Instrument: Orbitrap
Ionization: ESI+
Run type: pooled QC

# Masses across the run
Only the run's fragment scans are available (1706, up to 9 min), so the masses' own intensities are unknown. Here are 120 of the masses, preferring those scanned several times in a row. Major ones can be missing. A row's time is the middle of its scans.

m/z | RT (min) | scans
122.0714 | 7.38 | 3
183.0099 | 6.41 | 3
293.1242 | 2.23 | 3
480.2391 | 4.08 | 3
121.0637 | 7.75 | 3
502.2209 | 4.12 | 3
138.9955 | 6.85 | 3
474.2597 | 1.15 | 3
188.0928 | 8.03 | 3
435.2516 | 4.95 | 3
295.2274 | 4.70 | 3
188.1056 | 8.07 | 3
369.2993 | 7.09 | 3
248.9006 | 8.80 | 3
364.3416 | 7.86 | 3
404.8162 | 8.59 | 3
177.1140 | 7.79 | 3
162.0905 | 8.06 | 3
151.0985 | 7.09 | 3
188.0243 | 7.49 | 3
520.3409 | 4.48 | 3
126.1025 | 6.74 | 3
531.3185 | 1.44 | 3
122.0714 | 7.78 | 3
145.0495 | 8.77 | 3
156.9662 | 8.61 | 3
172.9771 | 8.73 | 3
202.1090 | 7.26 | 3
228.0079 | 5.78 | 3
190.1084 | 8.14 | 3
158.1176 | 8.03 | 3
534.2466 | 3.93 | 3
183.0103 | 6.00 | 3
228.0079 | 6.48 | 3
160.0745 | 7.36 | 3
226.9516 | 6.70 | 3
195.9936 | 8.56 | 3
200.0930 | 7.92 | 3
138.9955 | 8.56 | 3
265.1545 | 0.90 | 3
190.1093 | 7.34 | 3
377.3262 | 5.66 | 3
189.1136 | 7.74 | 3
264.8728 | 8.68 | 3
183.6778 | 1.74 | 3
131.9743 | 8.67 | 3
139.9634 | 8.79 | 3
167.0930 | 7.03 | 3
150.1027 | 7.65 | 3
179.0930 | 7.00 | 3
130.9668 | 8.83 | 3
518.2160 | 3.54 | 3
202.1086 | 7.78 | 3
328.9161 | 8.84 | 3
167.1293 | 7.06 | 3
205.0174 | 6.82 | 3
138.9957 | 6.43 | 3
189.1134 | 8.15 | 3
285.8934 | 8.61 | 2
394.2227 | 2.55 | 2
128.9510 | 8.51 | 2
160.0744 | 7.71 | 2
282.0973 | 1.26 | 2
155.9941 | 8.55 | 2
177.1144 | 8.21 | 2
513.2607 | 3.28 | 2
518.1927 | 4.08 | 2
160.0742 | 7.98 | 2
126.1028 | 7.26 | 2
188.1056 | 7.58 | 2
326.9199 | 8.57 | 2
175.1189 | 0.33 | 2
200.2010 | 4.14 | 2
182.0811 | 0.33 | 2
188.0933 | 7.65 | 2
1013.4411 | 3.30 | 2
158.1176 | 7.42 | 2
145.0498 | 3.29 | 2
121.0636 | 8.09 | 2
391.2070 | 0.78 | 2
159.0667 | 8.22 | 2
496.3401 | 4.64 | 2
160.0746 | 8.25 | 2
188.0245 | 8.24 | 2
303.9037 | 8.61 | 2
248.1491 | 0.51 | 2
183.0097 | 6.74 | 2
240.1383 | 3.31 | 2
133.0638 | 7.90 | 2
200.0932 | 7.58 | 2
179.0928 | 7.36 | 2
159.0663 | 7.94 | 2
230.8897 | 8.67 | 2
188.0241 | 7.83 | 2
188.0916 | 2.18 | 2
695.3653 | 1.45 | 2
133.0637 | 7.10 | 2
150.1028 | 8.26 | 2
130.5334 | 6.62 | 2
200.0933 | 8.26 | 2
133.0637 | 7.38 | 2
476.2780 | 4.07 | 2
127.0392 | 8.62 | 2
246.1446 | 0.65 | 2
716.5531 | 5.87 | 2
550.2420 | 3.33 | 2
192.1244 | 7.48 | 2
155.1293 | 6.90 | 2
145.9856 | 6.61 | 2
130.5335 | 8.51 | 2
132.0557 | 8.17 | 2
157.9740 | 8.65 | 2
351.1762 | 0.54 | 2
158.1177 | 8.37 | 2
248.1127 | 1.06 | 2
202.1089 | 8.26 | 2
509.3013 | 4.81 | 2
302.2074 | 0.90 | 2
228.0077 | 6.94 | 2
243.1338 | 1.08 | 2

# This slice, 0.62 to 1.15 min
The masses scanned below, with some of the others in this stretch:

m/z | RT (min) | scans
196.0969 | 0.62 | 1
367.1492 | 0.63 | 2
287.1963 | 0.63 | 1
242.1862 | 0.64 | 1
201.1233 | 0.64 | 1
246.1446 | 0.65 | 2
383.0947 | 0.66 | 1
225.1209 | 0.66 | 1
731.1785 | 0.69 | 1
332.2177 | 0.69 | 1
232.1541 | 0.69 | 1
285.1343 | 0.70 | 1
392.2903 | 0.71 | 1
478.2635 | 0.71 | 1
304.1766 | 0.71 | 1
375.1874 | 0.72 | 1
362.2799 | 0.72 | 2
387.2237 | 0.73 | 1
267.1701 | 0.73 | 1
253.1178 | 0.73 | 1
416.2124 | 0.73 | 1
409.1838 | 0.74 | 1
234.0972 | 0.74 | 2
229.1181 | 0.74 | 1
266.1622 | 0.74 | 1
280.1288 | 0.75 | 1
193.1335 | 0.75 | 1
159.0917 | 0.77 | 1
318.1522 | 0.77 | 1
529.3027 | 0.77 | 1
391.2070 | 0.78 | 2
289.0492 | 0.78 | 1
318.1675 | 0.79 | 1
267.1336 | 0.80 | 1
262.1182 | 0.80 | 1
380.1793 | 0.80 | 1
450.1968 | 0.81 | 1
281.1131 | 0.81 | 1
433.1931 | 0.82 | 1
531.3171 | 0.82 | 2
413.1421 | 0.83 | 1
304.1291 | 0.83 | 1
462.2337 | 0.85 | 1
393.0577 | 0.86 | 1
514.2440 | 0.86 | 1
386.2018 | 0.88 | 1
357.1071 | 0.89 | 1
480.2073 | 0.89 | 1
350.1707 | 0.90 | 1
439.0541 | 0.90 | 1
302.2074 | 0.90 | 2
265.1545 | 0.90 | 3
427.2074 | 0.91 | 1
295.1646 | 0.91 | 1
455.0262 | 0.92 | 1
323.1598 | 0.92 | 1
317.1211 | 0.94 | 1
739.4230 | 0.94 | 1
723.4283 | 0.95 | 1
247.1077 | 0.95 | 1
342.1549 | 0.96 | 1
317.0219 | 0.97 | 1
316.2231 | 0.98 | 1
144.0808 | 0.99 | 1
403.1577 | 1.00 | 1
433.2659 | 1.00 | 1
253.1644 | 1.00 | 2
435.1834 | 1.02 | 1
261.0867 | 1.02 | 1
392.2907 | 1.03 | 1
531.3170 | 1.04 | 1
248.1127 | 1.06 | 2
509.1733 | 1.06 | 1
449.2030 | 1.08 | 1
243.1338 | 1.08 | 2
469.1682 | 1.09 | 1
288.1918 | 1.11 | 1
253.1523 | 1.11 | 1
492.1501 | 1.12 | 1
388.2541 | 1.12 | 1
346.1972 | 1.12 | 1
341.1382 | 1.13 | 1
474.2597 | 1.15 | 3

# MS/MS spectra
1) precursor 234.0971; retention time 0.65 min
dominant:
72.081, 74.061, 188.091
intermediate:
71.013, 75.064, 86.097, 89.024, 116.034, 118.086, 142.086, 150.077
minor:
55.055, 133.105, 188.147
Likely formula C9H15NO6 ([M+H]+, ion C9H16NO6+). Class: Carboxylic acids and derivatives.
Peaks: 71.013 C3H3O2+; 72.081 C4H10N+; 74.061 C3H8NO+; 86.097 C5H12N+; 89.024 C3H5O3+; 116.034 C4H6NO3+; 118.086 C5H12NO2+; 142.086 C7H12NO2+ (loss of C2H4O4); 188.091 C8H14NO4+ (loss of CH2O2)
Structure candidates for C9H15NO6 [M+H]+, most likely first: CC(C)C(NC(=O)CC(O)C(=O)O)C(=O)O 0.45; CC(C)C(NC(=O)C(O)CC(=O)O)C(=O)O 0.26; other 0.29

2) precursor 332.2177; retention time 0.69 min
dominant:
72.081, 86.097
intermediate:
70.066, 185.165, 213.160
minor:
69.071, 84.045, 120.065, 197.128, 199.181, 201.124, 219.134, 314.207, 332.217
Likely formula C15H29N3O5 ([M+H]+, ion C15H30N3O5+).
Peaks: 69.071 C5H9+; 70.066 C4H8N+; 72.081 C4H10N+; 84.045 C4H6NO+; 86.097 C5H12N+; 185.165 C10H21N2O+; 213.160 C11H21N2O2+; 219.134 C9H19N2O4+; 332.217 C15H30N3O5+ precursor
Structure candidates for C15H29N3O5 [M+H]+, most likely first: Ile-Ile-Ser, CCC(C)C(N)C(=O)NC(C(=O)NC(CO)C(=O)O)C(C)CC 0.09; Ile-Leu-Ser, CCC(C)C(N)C(=O)NC(CC(C)C)C(=O)NC(CO)C(=O)O 0.08; Leu-Ile-Ser, CCC(C)C(NC(=O)C(N)CC(C)C)C(=O)NC(CO)C(=O)O 0.07; Leu-Leu-Ser, CC(C)CC(N)C(=O)NC(CC(C)C)C(=O)NC(CO)C(=O)O 0.05; other 0.71

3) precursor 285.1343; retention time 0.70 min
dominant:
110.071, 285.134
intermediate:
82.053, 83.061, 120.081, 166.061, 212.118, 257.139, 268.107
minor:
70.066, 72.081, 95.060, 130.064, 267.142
[M+H]+ of C15H16N4O2; probably CYCLO(-HIS-PHE), O=C1NC(Cc2cnc[nH]2)C(=O)NC1Cc1ccccc1 or a near isomer. Class: Carboxylic acids and derivatives.
Peaks: 83.061 C4H7N2+; 110.071 C5H8N3+; 120.081 C8H10N+; 166.061 C7H8N3O2+; 212.118 C13H14N3+ (loss of C2H3NO2); 257.139 C14H17N4O+ (loss of CO); 268.107 C15H14N3O2+ (loss of NH3); 285.134 C15H17N4O2+ precursor

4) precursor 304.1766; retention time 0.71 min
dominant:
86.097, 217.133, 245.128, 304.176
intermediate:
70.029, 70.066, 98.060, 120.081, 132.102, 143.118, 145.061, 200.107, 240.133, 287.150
[M+H]+ of C15H21N5O2; probably N=C(N)NCCCC1NC(=O)C(Cc2ccccc2)NC1=O or a near isomer.
Peaks: 70.029 C3H4NO+; 70.066 C4H8N+; 86.097 C5H12N+; 98.060 C5H8NO+; 120.081 C8H10N+; 132.102 C6H14NO2+; 143.118 C7H15N2O+; 200.107 C13H14NO+; 217.133 C13H17N2O+ (loss of C2H5N3O); 245.128 C14H17N2O2+ (loss of CH5N3); 287.150 C15H19N4O2+ (loss of NH3); 304.176 C15H22N5O2+ precursor

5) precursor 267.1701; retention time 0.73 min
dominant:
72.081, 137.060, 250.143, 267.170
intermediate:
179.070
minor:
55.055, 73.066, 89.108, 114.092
Likely COc1cc(CCC(=O)NCCCCN)ccc1O (C14H22N2O3, [M+H]+). Class: Phenols.
Peaks: 72.081 C4H10N+; 89.108 C4H13N2+; 137.060 C8H9O2+; 179.070 C10H11O3+ (loss of C4H12N2); 250.143 C14H20NO3+ (loss of NH3); 267.170 C14H23N2O3+ precursor
Structure candidates for C14H22N2O3 [M+H]+, most likely first: COc1cc(CCC(=O)NCCCCN)ccc1O 0.77; other 0.23

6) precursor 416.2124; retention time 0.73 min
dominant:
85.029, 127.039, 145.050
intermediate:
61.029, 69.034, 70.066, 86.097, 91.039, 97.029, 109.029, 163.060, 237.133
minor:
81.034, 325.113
[M+NH4]+ of C16H30O11; a weak lead is CCCCOC1OC(CO)C(OC2OC(CO)C(O)C(O)C2O)C(O)C1O or something close to it.
Peaks: 61.029 C2H5O2+; 69.034 C4H5O+; 81.034 C5H5O+; 85.029 C4H5O2+; 91.039 C3H7O3+; 97.029 C5H5O2+; 109.029 C6H5O2+; 127.039 C6H7O3+; 145.050 C6H9O4+; 163.060 C6H11O5+; 237.133 C10H21O6+
Structure candidates for C16H30O11 [M+NH4]+, most likely first: CCCCOC1OC(CO)C(OC2OC(CO)C(O)C(O)C2O)C(O)C1O 0.34; other 0.66

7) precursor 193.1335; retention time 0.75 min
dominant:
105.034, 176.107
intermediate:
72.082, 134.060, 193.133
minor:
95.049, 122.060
[M+H]+ of C11H16N2O; best candidate, uncertain: Aminobutyl benzamide, NCCCCNC(=O)c1ccccc1. Class: Benzene and substituted derivatives.
Peaks: 72.082 C4H10N+; 105.034 C7H5O+ (loss of C4H12N2); 134.060 C8H8NO+ (loss of C3H9N); 176.107 C11H14NO+ (loss of NH3); 193.133 C11H17N2O+ precursor
Structure candidates for C11H16N2O [M+H]+, most likely first: Aminobutyl benzamide, NCCCCNC(=O)c1ccccc1 0.68; other 0.32

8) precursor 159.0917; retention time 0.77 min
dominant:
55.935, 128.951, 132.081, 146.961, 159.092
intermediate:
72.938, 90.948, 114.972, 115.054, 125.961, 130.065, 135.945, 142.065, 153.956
Likely inorganic or metal-containing ion.

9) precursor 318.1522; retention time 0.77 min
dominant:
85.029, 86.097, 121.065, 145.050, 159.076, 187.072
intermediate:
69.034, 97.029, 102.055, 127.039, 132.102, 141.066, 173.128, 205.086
Low-mass fragments fit 159.076 C6H11N2O3+, 141.066 C6H9N2O2+, 102.055 C4H8NO2+, 97.029 C5H5O2+, 86.097 C5H12N+, 85.029 C4H5O2+, 69.034 C4H5O+. Commonly read as 86.097 (leucine or isoleucine immonium), though other structures fit. Formula: undetermined. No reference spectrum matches.

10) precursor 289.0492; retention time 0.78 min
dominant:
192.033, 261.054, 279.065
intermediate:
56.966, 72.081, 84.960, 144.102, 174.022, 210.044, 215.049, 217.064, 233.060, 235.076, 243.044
Precursor loses CO to 261.054, C2H2O3 to 215.049. Low-mass fragments fit 72.081 C4H10N+. Formula: undetermined. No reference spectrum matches.

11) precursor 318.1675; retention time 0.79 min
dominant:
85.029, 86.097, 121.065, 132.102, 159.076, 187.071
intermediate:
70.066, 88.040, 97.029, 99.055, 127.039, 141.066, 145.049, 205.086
Likely formula C13H23N3O6 ([M+H]+, ion C13H24N3O6+).
Peaks: 70.066 C4H8N+; 85.029 C4H5O2+; 86.097 C5H12N+; 88.040 C3H6NO2+; 97.029 C5H5O2+; 99.055 C4H7N2O+; 121.065 C8H9O+; 127.039 C6H7O3+; 132.102 C6H14NO2+; 141.066 C6H9N2O2+; 145.049 C6H9O4+; 159.076 C6H11N2O3+; 187.071 C7H11N2O4+; 205.086 C12H13O3+

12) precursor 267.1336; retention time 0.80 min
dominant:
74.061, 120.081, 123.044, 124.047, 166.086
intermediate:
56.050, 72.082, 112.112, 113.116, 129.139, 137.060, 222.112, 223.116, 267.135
[M+H]+ of C13H18N2O4; probably H-Thr-Phe-OH, CC(O)C(N)C(=O)NC(Cc1ccccc1)C(=O)O or a near isomer.
Peaks: 56.050 C3H6N+; 72.082 C4H10N+; 74.061 C3H8NO+; 112.112 C7H14N+; 120.081 C8H10N+; 123.044 C7H7O2+; 137.060 C8H9O2+; 166.086 C9H12NO2+; 222.112 C12H16NO3+ (loss of CH3NO); 267.135 C13H19N2O4+ precursor
Structure candidates for C13H18N2O4 [M+H]+, most likely first: H-Thr-Phe-OH, CC(O)C(N)C(=O)NC(Cc1ccccc1)C(=O)O 0.37; other 0.63

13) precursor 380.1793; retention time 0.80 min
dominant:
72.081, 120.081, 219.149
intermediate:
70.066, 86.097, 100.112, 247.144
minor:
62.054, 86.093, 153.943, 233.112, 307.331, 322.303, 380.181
[M+H]+ of C18H25N3O6; a weak lead is Val-Phe-Asp, CC(C)C(N)C(=O)NC(Cc1ccccc1)C(=O)NC(CC(=O)O)C(=O)O or something close to it. Class: Polypeptides.
Peaks: 70.066 C4H8N+; 72.081 C4H10N+; 86.097 C5H12N+; 100.112 C6H14N+; 120.081 C8H10N+; 219.149 C13H19N2O+; 233.112 C9H17N2O5+; 247.144 C14H19N2O2+; 380.181 C18H26N3O6+ precursor

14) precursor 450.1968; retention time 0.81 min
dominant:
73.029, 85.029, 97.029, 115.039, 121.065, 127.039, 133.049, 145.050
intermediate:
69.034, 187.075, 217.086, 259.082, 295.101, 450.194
[M+NH4]+ of C19H28O11; a weak lead is OCC1OC(OCCc2ccc(O)cc2)C(OC2OCC(O)C(O)C2O)C(O)C1O or something close to it. Class: Organooxygen compounds.
Peaks: 69.034 C4H5O+; 73.029 C3H5O2+; 85.029 C4H5O2+; 97.029 C5H5O2+; 115.039 C5H7O3+; 121.065 C8H9O+; 127.039 C6H7O3+; 133.049 C5H9O4+; 145.050 C6H9O4+; 187.075 C12H11O2+; 217.086 C13H13O3+; 259.082 C11H15O7+; 295.101 C11H19O9+; 450.194 C19H32NO11+ precursor
Structure candidates for C19H28O11 [M+NH4]+, most likely first: OCC1OC(OCCc2ccc(O)cc2)C(OC2OCC(O)C(O)C2O)C(O)C1O 0.29; OCCc1ccc(OC2OC(COC3OCC(O)C(O)C3O)C(O)C(O)C2O)cc1 0.09; Oc1ccc(CCOC2OC(COC3OCC(O)C(O)C3O)C(O)C(O)C2O)cc1 0.08; Darendoside A, OCC1OC(OCCc2ccc(O)cc2)C(OC2OCC(O)(CO)C2O)C(O)C1O 0.03; other 0.51

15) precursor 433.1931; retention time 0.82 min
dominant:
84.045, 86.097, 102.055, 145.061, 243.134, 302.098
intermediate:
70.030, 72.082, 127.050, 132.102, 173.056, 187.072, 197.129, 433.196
Likely formula C17H28N4O9 ([M+H]+, ion C17H29N4O9+). Class: Polypeptides.
Peaks: 70.030 C3H4NO+; 72.082 C4H10N+; 84.045 C4H6NO+; 86.097 C5H12N+; 102.055 C4H8NO2+; 127.050 C5H7N2O2+; 132.102 C6H14NO2+; 145.061 C5H9N2O3+; 173.056 C6H9N2O4+; 187.072 C7H11N2O4+; 197.129 C10H17N2O2+; 243.134 C11H19N2O4+; 302.098 C11H16N3O7+; 433.196 C17H29N4O9+ precursor

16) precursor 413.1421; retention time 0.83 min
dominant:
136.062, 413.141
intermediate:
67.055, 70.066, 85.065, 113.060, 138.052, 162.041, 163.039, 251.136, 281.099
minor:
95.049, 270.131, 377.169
[M+H]+ of C15H20N6O8; best candidate, uncertain: N6-Threonylcarbamoyladenosine, CC(O)C(NC(=O)Nc1ncnc2c1ncn2C1OC(CO)C(O)C1O)C(=O)O. Class: Purine nucleosides.
Peaks: 67.055 C5H7+; 70.066 C4H8N+; 85.065 C5H9O+; 95.049 C6H7O+; 113.060 C6H9O2+; 136.062 C5H6N5+; 163.039 C9H7O3+; 413.141 C15H21N6O8+ precursor
Structure candidates for C15H20N6O8 [M+H]+, most likely first: N6-Threonylcarbamoyladenosine, CC(O)C(NC(=O)Nc1ncnc2c1ncn2C1OC(CO)C(O)C1O)C(=O)O 0.59; CC(O)C(N)C(=O)OC(=O)Nc1ncnc2c1ncn2C1OC(CO)C(O)C1O 0.06; CC(O)C(NC(=O)Nc1ncnc2nc[nH]c12)C(=O)OC1OC(CO)C(O)C1O 0.04; other 0.31

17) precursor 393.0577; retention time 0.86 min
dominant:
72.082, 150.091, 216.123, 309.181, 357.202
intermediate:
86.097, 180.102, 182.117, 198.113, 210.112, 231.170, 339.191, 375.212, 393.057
Low-mass fragments fit 86.097 C5H12N+, 72.082 C4H10N+. Formula: undetermined. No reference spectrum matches.

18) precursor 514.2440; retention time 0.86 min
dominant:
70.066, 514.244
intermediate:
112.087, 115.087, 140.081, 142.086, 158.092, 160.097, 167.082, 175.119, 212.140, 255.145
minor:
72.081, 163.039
Low-mass fragments fit 158.092 C6H12N3O2+, 140.081 C6H10N3O+, 115.087 C5H11N2O+, 72.081 C4H10N+, 70.066 C4H8N+. Commonly read as 70.066 (proline immonium), though other structures fit. Formula: undetermined. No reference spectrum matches.

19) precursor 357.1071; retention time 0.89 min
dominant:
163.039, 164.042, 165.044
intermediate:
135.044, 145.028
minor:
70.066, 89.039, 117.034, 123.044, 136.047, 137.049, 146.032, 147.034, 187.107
Ion formula probably C16H19O9+. The selected precursor is its M+2 isotope peak.

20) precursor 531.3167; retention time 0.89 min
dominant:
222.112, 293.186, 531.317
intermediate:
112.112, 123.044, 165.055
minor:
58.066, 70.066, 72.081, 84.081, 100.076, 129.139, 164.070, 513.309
Likely Kukoamine A, O=C(CCc1ccc(O)c(O)c1)NCCCNCCCCNCCCNC(=O)CCc1ccc(O)c(O)c1 (C28H42N4O6, [M+H]+).
Peaks: 112.112 C7H14N+; 123.044 C7H7O2+; 165.055 C9H9O3+; 222.112 C12H16NO3+; 293.186 C16H25N2O3+; 531.317 C28H43N4O6+ precursor
Structure candidates for C28H42N4O6 [M+H]+, most likely first: Kukoamine A, O=C(CCc1ccc(O)c(O)c1)NCCCNCCCCNCCCNC(=O)CCc1ccc(O)c(O)c1 0.82; Kukoamine B, NCCCN(CCCCNCCCNC(=O)CCc1ccc(O)c(O)c1)C(=O)CCc1ccc(O)c(O)c1 0.14; other 0.04

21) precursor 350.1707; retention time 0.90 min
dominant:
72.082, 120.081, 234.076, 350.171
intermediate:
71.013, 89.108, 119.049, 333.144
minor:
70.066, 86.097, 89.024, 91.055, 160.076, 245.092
Likely Cathestatin A, NCCCCNC(=O)C(Cc1ccccc1)NC(=O)C1OC1C(=O)O (C17H23N3O5, [M+H]+). Class: Carboxylic acids and derivatives.
Peaks: 70.066 C4H8N+; 71.013 C3H3O2+; 72.082 C4H10N+; 89.024 C3H5O3+; 89.108 C4H13N2+; 91.055 C7H7+ benzyl/tropylium; 119.049 C8H7O+; 120.081 C8H10N+ phenylalanine immonium; 160.076 C10H10NO+; 234.076 C12H12NO4+; 245.092 C13H13N2O3+; 333.144 C17H21N2O5+ (loss of NH3); 350.171 C17H24N3O5+ precursor
Structure candidates for C17H23N3O5 [M+H]+, most likely first: Cathestatin A, NCCCCNC(=O)C(Cc1ccccc1)NC(=O)C1OC1C(=O)O 0.75; other 0.25

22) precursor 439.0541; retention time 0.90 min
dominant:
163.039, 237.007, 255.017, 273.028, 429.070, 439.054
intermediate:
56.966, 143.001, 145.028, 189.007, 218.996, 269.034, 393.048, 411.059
Reads as calcium adduct ion (CaC17H19O11+).

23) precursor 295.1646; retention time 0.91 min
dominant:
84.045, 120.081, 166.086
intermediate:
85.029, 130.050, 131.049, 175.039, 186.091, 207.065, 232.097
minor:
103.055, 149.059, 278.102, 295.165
Likely formula C15H22N2O4 ([M+H]+, ion C15H23N2O4+).
Peaks: 84.045 C4H6NO+; 85.029 C4H5O2+; 120.081 C8H10N+; 130.050 C5H8NO3+; 131.049 C9H7O+; 166.086 C9H12NO2+; 186.091 C12H12NO+; 207.065 C11H11O4+ (loss of C4H12N2); 232.097 C13H14NO3+; 295.165 C15H23N2O4+ precursor

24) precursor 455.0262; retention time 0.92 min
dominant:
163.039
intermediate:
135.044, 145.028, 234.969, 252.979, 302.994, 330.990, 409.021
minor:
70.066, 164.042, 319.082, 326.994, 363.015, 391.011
Precursor loses CH2O2 to 409.021. Formula candidates: C15H17Cl2N2O10+, score 0.11. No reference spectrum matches.

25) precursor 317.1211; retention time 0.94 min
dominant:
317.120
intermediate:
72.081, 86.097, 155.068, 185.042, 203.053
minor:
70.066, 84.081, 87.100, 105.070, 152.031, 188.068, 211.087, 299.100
Precursor loses C6H10O5 to 155.068. Low-mass fragments fit 105.070 C8H9+, 86.097 C5H12N+, 84.081 C5H10N+, 72.081 C4H10N+, 70.066 C4H8N+. Commonly read as 86.097 (leucine or isoleucine immonium), 84.081 (lysine or pipecolate immonium), 70.066 (proline immonium), though other structures fit. Formula: undetermined. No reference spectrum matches.

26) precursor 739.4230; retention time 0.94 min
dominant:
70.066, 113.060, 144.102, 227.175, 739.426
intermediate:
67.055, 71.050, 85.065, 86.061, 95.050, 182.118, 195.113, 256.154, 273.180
Low-mass fragments fit 95.050 C6H7O+, 86.061 C4H8NO+, 85.065 C5H9O+, 71.050 C4H7O+, 70.066 C4H8N+, 67.055 C5H7+. Commonly read as 70.066 (proline immonium), though other structures fit. Formula candidates: C34H63N2O15+, score 0.12. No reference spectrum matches.

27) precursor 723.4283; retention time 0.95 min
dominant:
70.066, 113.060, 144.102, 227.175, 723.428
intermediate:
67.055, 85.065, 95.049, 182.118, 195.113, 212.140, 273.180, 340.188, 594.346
Likely formula C35H58N6O10 ([M+H]+, ion C35H59N6O10+).
Peaks: 67.055 C5H7+; 70.066 C4H8N+; 85.065 C5H9O+; 95.049 C6H7O+; 113.060 C6H9O2+; 144.102 C7H14NO2+; 182.118 C10H16NO2+; 195.113 C10H15N2O2+; 212.140 C10H18N3O2+; 227.175 C12H23N2O2+; 340.188 C16H26N3O5+; 723.428 C35H59N6O10+ precursor
Structure candidates for C35H58N6O10 [M+H]+, most likely first: CC(=CC(=O)NCCCC(C(=O)OCCC(C)=CC(=O)NCCCC1N=C(O)C(CCCN(O)C(=O)C=C(C)CCO)N=C1O)N(C)C)CCO (in silico) 0.12; CC(=CC(=O)NCCCC1N=C(O)C(CCCNC(=O)C=C(C)CCOC(=O)C(CCCN(O)C(=O)C=C(C)CCO)N(C)C)N=C1O)CCO (in silico) 0.03; other 0.85

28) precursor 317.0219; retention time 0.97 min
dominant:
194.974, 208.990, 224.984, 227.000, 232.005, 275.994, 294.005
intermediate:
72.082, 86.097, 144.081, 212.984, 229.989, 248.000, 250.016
Reads as iron adduct ion (FeC13H13N2O4+).

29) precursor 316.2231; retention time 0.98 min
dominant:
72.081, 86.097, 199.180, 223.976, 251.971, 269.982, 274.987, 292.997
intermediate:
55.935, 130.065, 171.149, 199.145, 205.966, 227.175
Likely formula C15H29N3O4 ([M+H]+, ion C15H30N3O4+).
Peaks: 72.081 C4H10N+; 86.097 C5H12N+; 130.065 C9H8N+; 171.149 C9H19N2O+; 199.145 C10H19N2O2+; 199.180 C11H23N2O+; 227.175 C12H23N2O2+ (loss of C3H7NO2)
Structure candidates for C15H29N3O4 [M+H]+, most likely first: Ile-Ile-Ala, CCC(C)C(N)C(=O)NC(C(=O)NC(C)C(=O)O)C(C)CC 0.14; Leu-Ile-Ala, CCC(C)C(NC(=O)C(N)CC(C)C)C(=O)NC(C)C(=O)O 0.12; Ile-Leu-Ala, CCC(C)C(N)C(=O)NC(CC(C)C)C(=O)NC(C)C(=O)O 0.09; Leu-Leu-Ala, CC(C)CC(N)C(=O)NC(CC(C)C)C(=O)NC(C)C(=O)O 0.06; other 0.59

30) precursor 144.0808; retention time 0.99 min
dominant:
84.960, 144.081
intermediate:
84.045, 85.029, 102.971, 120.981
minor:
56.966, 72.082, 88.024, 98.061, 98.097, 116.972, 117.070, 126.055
Ion formula probably C10H10N+.

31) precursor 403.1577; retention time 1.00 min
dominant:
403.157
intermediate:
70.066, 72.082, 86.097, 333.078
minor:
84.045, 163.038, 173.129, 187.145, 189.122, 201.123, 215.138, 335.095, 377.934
Precursor loses C5H8 to 335.095. Low-mass fragments fit 86.097 C5H12N+, 84.045 C4H6NO+, 72.082 C4H10N+, 70.066 C4H8N+. Commonly read as 86.097 (leucine or isoleucine immonium), 70.066 (proline immonium), though other structures fit. Formula: undetermined. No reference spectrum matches.

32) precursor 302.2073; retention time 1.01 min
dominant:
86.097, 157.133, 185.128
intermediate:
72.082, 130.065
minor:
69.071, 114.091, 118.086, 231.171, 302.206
[M+H]+ of C14H27N3O4; a weak lead is Ala-Ile-Val, CCC(C)C(NC(=O)C(C)N)C(=O)NC(C(=O)O)C(C)C or something close to it.
Peaks: 72.082 C4H10N+; 86.097 C5H12N+; 130.065 C9H8N+; 157.133 C8H17N2O+; 185.128 C9H17N2O2+; 302.206 C14H28N3O4+ precursor

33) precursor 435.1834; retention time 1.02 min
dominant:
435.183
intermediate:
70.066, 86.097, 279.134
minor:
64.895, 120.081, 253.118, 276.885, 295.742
Low-mass fragments fit 120.081 C8H10N+, 86.097 C5H12N+, 70.066 C4H8N+. Commonly read as 86.097 (leucine or isoleucine immonium), 70.066 (proline immonium), though other structures fit. Formula: undetermined. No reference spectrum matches.

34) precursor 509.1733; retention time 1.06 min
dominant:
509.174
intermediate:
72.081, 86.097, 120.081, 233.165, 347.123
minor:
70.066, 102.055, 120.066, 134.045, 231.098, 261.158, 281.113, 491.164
Precursor loses H2O to 491.164, C6H10O5 to 347.123. Low-mass fragments fit 120.081 C8H10N+, 120.066 C4H10NO3+, 102.055 C4H8NO2+, 86.097 C5H12N+, 72.081 C4H10N+, 70.066 C4H8N+. Commonly read as 120.081 (phenylalanine immonium), 86.097 (leucine or isoleucine immonium), 70.066 (proline immonium), though other structures fit. Formula candidates: C18H29N4O13+, score 0.16. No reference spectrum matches.

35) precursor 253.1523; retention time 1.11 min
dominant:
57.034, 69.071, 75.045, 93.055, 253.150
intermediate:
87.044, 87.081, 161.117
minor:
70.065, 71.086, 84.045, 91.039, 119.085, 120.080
Low-mass fragments fit 93.055 C3H9O3+, 87.081 C5H11O+, 87.044 C4H7O2+, 84.045 C4H6NO+, 75.045 C3H7O2+, 71.086 C5H11+, 70.065 C4H8N+, 69.071 C5H9+, 57.034 C3H5O+. Formula: undetermined. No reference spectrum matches.

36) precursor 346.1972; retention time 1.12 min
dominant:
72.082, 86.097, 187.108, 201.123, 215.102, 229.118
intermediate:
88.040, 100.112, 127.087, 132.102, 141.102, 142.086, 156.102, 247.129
[M+H]+ of C15H27N3O6; a weak lead is Asp-Leu-Val, CC(C)CC(NC(=O)C(N)CC(=O)O)C(=O)NC(C(=O)O)C(C)C or something close to it.
Peaks: 72.082 C4H10N+; 86.097 C5H12N+; 88.040 C3H6NO2+; 100.112 C6H14N+; 127.087 C6H11N2O+; 132.102 C6H14NO2+; 141.102 C7H13N2O+; 142.086 C7H12NO2+; 156.102 C8H14NO2+; 187.108 C8H15N2O3+; 201.123 C9H17N2O3+; 215.102 C9H15N2O4+; 229.118 C10H17N2O4+; 247.129 C10H19N2O5+ (loss of C5H9NO)
Structure candidates for C15H27N3O6 [M+H]+, most likely first: Asp-Leu-Val, CC(C)CC(NC(=O)C(N)CC(=O)O)C(=O)NC(C(=O)O)C(C)C 0.08; Asp-Ile-Val, CCC(C)C(NC(=O)C(N)CC(=O)O)C(=O)NC(C(=O)O)C(C)C 0.07; other 0.85

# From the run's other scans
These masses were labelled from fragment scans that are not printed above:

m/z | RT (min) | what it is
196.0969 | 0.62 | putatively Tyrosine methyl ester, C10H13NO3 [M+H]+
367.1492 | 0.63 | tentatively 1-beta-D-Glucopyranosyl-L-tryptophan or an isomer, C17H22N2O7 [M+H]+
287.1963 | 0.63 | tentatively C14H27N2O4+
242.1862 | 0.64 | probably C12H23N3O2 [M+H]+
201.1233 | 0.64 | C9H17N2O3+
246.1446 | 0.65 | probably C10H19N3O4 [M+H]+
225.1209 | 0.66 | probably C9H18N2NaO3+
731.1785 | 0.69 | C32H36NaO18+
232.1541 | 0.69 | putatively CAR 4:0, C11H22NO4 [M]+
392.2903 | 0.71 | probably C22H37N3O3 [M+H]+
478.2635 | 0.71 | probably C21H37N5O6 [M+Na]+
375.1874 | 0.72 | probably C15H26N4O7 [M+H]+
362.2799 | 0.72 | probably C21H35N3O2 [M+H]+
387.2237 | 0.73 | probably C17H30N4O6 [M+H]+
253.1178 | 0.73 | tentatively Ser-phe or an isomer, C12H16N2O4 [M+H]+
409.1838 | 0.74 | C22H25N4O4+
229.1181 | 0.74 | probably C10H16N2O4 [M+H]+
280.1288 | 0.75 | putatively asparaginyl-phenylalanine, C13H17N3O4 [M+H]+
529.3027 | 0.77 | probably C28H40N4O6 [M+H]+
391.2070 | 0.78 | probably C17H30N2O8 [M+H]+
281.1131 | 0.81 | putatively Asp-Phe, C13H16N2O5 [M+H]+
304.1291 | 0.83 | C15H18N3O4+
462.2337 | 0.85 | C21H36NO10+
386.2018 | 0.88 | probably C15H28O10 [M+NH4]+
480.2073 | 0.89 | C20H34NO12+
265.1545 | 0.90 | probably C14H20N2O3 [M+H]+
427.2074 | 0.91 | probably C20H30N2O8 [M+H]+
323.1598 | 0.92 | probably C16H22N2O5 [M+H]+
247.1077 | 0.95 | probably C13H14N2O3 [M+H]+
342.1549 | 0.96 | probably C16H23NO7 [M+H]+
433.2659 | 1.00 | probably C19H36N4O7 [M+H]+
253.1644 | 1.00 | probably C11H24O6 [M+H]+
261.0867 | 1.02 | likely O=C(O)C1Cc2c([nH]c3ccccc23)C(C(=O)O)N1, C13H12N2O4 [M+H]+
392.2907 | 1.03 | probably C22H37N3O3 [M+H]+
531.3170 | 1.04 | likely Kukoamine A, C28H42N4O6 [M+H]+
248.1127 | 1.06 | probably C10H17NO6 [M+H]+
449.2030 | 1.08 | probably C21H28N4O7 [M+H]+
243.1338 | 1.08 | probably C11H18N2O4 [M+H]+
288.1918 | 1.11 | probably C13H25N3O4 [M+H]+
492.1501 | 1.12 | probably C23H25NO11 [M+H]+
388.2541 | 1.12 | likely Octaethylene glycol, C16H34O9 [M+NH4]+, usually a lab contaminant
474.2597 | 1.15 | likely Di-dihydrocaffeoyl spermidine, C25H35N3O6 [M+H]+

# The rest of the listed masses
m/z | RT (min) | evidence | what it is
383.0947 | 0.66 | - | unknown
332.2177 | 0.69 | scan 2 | probably C15H29N3O5 [M+H]+
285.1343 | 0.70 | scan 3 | likely CYCLO(-HIS-PHE) or an isomer, C15H16N4O2 [M+H]+
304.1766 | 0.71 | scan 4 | likely N=C(N)NCCCC1NC(=O)C(Cc2ccccc2)NC1=O or an isomer, C15H21N5O2 [M+H]+
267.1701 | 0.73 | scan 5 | likely COc1cc(CCC(=O)NCCCCN)ccc1O, C14H22N2O3 [M+H]+
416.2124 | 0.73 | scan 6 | tentatively CCCCOC1OC(CO)C(OC2OC(CO)C(O)C(O)C2O)C(O)C1O or an isomer, C16H30O11 [M+NH4]+
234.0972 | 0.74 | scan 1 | probably C9H15NO6 [M+H]+
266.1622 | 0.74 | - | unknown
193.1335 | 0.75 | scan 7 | tentatively Aminobutyl benzamide, C11H16N2O [M+H]+
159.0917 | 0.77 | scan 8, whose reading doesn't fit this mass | unknown
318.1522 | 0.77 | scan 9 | unknown
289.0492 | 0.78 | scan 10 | unknown
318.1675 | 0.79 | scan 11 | probably C13H23N3O6 [M+H]+
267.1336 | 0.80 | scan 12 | likely H-Thr-Phe-OH or an isomer, C13H18N2O4 [M+H]+
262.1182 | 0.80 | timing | probably [M+H-H2O]+ of the molecule that gives 280.1288 (putatively asparaginyl-phenylalanine)
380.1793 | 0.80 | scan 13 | tentatively Val-Phe-Asp or an isomer, C18H25N3O6 [M+H]+
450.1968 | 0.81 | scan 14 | tentatively OCC1OC(OCCc2ccc(O)cc2)C(OC2OCC(O)C(O)C2O)C(O)C1O or an isomer, C19H28O11 [M+NH4]+
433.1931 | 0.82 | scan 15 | probably C17H28N4O9 [M+H]+
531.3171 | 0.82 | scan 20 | likely Kukoamine A, C28H42N4O6 [M+H]+
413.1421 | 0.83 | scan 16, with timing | tentatively N6-Threonylcarbamoyladenosine, C15H20N6O8 [M+H]+, though it may just be [M+2Na-H]+ of the molecule that gives 386.2018 (C15H28O10)
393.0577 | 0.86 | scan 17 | unknown
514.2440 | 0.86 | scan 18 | unknown
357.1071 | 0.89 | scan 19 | perhaps an isotope peak of C16H19O9+
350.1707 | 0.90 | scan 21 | likely Cathestatin A, C17H23N3O5 [M+H]+
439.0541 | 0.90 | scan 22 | probably a calcium adduct ion
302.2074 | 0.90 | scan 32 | tentatively Ala-Ile-Val or an isomer, C14H27N3O4 [M+H]+
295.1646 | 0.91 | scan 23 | probably C15H22N2O4 [M+H]+
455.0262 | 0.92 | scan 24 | unknown
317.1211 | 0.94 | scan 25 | unknown
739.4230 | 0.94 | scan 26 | unknown
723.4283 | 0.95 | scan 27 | probably C35H58N6O10 [M+H]+
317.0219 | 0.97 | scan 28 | probably an iron adduct ion
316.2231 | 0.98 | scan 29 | probably C15H29N3O4 [M+H]+
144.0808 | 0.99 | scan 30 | tentatively C10H10N+
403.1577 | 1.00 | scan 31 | unknown
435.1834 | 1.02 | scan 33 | unknown
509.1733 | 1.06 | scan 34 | unknown
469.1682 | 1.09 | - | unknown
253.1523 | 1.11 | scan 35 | unknown
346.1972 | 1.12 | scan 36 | tentatively Asp-Leu-Val or an isomer, C15H27N3O6 [M+H]+
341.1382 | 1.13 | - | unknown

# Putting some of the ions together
- At 0.75 min, 2 masses probably come from one molecule, putatively asparaginyl-phenylalanine (C13H17N3O4): 280.1288 [M+H]+ and 262.1182 [M+H-H2O]+.